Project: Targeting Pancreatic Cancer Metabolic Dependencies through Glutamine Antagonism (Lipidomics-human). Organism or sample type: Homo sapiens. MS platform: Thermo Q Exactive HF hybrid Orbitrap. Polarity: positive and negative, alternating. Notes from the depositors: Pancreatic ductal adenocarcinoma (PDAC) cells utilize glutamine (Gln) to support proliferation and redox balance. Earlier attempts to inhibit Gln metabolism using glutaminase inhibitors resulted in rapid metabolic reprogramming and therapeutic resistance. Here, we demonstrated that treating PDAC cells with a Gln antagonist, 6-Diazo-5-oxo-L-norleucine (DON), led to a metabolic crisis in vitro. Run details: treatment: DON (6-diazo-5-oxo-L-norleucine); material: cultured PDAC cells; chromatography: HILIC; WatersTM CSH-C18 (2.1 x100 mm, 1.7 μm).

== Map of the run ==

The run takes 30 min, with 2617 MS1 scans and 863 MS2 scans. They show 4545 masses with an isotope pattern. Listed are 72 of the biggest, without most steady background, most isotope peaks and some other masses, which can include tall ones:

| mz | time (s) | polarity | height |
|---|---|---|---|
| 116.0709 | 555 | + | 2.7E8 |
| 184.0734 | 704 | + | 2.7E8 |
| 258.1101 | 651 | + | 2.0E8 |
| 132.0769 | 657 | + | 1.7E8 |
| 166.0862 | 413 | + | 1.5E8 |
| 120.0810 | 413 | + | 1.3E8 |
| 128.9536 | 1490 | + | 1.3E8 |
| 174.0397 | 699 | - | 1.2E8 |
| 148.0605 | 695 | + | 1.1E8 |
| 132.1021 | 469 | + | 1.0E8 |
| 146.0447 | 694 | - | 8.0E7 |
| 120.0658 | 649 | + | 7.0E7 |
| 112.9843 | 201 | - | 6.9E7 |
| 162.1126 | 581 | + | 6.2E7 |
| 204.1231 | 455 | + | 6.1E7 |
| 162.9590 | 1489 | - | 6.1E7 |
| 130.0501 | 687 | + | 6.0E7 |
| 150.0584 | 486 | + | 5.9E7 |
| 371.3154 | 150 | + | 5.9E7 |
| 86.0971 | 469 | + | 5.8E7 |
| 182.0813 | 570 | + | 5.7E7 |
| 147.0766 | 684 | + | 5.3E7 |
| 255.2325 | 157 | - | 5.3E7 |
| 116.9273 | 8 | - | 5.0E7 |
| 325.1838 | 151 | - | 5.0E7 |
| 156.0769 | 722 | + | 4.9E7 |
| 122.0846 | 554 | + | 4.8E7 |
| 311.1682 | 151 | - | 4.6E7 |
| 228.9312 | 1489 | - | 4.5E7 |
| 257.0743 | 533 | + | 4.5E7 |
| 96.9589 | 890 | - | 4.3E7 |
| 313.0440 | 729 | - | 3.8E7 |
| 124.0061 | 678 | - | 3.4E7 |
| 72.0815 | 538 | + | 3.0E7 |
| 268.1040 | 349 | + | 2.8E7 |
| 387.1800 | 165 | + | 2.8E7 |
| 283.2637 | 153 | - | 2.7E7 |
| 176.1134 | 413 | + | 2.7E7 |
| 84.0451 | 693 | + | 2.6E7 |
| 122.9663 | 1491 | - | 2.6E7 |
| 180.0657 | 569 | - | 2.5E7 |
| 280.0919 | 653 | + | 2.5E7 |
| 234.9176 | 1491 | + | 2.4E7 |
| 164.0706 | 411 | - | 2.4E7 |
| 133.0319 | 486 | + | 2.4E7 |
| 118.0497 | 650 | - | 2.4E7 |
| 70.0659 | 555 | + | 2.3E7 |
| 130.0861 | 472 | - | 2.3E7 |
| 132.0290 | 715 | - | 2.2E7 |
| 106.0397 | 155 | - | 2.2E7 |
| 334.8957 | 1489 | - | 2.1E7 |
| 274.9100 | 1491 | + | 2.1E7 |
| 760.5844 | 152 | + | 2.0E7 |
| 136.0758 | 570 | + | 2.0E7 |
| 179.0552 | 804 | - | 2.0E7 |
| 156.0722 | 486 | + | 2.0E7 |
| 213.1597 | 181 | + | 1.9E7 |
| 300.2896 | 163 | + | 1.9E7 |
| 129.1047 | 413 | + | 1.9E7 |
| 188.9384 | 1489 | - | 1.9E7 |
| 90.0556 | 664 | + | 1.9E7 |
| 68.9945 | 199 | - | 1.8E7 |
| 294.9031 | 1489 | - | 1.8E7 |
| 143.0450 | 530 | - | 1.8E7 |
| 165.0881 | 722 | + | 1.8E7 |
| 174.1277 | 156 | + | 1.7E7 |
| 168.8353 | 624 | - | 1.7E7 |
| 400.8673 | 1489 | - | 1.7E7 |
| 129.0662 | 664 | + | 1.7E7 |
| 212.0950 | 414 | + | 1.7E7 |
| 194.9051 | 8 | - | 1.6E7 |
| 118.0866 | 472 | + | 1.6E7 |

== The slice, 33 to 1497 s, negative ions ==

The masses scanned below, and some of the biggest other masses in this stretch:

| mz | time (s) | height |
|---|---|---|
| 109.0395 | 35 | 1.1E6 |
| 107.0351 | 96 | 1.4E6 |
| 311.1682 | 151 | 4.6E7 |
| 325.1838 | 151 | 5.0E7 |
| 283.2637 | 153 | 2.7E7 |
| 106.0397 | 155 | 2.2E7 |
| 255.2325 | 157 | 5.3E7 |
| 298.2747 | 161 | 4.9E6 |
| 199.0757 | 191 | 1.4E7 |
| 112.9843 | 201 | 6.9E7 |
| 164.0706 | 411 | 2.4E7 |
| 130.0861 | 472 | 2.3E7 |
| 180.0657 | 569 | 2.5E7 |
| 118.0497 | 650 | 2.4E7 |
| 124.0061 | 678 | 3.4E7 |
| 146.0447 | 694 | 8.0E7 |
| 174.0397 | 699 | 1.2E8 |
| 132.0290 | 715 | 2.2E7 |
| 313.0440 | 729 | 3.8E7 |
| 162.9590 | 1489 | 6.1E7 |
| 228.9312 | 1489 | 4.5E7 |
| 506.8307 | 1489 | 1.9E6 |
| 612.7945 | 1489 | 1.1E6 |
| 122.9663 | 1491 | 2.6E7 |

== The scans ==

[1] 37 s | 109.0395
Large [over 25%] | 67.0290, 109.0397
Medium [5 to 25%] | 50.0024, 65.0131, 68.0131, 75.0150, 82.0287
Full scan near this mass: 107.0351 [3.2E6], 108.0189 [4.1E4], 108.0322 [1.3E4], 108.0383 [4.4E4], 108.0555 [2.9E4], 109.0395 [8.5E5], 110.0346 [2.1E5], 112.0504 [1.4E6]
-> Mass differences fit HCN to 82.0287, C2H2O to 67.0290. No confident formula. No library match.

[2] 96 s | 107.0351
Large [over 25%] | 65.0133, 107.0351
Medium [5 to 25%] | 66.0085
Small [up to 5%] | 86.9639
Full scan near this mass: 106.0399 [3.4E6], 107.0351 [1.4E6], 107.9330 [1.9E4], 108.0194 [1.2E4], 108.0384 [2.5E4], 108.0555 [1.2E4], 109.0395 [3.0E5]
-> Ion formula probably C3H7O4-. Much of the strong signal is not assigned to this ion.

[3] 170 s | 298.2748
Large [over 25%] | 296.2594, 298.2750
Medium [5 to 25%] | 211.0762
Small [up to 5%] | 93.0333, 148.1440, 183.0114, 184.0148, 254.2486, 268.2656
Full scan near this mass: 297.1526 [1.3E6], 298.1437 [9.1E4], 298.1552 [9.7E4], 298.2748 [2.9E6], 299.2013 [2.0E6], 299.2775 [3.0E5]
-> Composition C18H36NO2-; not identified further.

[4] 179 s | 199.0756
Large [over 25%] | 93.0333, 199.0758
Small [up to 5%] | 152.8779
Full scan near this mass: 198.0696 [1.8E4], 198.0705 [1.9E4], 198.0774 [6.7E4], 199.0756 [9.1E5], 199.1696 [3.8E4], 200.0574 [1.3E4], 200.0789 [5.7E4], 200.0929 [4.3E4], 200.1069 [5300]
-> Ion formula probably C13H11O2-. This scan alone may not settle the call.

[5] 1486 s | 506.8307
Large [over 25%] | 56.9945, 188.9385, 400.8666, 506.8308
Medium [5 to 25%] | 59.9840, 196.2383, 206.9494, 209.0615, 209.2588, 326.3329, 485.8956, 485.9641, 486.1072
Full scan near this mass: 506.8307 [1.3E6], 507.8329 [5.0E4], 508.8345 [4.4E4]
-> Likely inorganic or metal-containing ion. (p = 0.80)

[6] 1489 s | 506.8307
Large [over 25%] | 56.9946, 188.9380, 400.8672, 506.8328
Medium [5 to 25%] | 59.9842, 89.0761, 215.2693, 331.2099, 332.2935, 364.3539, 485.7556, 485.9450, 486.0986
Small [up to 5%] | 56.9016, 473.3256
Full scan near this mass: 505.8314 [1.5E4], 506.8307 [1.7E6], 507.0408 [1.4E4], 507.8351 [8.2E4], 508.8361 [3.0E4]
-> Likely inorganic or metal-containing ion. (p = 0.80)

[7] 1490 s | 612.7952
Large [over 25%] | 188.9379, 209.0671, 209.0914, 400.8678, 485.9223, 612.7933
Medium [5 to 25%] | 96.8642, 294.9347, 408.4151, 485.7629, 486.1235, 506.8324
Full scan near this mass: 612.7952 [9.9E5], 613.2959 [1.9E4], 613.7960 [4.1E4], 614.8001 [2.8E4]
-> Likely inorganic or metal-containing ion. This scan alone may not settle the call. (p = 0.78)

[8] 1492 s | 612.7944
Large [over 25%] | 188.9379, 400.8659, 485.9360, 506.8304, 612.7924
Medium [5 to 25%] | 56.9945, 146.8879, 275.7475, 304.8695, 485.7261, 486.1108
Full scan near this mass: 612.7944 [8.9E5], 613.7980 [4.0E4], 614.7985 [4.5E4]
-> Likely inorganic or metal-containing ion. (p = 0.65)

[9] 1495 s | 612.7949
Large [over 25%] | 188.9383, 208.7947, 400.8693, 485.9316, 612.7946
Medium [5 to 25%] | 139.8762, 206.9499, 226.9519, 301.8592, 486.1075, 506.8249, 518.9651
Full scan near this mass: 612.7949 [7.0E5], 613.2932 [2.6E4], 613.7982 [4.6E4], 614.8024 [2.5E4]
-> Likely inorganic or metal-containing ion. (p = 0.65)

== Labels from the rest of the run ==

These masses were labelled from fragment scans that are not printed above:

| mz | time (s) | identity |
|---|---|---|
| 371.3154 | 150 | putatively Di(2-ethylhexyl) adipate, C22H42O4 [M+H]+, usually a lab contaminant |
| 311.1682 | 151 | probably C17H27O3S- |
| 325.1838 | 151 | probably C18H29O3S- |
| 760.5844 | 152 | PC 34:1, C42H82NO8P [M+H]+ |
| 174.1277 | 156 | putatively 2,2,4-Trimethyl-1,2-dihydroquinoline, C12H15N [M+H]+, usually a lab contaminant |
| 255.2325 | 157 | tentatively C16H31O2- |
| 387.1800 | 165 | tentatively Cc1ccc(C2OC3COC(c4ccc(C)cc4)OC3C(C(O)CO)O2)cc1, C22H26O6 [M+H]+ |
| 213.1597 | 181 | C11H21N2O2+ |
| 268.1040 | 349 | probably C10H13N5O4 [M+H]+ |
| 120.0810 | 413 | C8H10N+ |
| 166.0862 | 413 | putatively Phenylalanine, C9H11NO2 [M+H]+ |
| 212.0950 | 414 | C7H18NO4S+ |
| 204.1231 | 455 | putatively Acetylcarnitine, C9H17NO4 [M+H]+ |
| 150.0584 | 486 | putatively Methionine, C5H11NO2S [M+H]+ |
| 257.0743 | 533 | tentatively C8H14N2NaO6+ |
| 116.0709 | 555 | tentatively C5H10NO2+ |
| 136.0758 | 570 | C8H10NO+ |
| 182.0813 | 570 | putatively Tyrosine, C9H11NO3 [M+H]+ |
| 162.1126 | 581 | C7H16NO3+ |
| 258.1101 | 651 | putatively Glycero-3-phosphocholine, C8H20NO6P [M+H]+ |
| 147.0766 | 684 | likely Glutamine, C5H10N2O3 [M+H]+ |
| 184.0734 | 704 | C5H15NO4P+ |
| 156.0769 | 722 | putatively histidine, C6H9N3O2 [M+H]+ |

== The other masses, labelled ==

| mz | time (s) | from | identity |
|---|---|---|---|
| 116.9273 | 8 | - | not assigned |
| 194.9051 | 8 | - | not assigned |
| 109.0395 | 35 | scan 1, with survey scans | probably an isotope peak of 106.0399 |
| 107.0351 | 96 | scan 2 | tentatively C3H7O4- (the spectrum may be mixed) |
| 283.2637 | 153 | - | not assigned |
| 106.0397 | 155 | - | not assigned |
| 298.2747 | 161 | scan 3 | probably C18H36NO2- |
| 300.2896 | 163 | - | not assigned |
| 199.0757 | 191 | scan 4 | tentatively C13H11O2- |
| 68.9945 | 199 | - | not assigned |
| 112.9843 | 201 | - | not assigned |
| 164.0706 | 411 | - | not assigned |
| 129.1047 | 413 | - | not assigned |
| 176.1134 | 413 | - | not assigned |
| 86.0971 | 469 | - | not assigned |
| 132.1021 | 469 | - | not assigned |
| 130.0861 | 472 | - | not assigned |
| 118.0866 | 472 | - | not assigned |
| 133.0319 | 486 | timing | probably [M+H-NH3]+ of the molecule that gives 150.0584 (putatively Methionine) |
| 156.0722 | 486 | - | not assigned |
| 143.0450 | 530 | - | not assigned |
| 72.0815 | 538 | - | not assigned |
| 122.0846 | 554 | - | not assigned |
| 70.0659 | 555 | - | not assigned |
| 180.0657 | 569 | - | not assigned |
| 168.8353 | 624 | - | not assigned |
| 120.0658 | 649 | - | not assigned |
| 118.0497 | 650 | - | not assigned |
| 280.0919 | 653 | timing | probably [M+Na]+ of the molecule that gives 258.1101 (putatively Glycero-3-phosphocholine) |
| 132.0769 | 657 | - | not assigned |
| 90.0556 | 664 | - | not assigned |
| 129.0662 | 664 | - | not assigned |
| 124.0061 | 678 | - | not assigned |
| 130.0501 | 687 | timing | probably [M+H-NH3]+ of the molecule that gives 147.0766 (likely Glutamine) |
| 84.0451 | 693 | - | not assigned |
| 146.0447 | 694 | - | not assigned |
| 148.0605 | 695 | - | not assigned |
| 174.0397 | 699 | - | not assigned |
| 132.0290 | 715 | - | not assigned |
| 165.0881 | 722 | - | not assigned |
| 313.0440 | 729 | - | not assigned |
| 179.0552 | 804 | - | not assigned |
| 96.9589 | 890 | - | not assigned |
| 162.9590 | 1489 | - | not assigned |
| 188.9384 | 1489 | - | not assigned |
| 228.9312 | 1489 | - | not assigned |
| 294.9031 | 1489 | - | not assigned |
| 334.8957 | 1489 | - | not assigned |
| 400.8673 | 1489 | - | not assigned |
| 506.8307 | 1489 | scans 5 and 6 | probably an inorganic or metal-containing ion |
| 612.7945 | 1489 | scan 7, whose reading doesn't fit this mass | not assigned |
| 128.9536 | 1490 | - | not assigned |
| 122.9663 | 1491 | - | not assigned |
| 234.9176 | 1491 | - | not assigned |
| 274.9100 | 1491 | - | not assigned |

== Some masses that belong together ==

- At 486 s, 2 masses probably come from one molecule, putatively Methionine (C5H11NO2S): 150.0584 [M+H]+ and 133.0319 [M+H-NH3]+.
- At 651 s, 2 masses probably come from one molecule, putatively Glycero-3-phosphocholine (C8H20NO6P): 258.1101 [M+H]+ and 280.0919 [M+Na]+.
- At 684 s, 2 masses probably come from one molecule, likely Glutamine (C5H10N2O3): 147.0766 [M+H]+ and 130.0501 [M+H-NH3]+.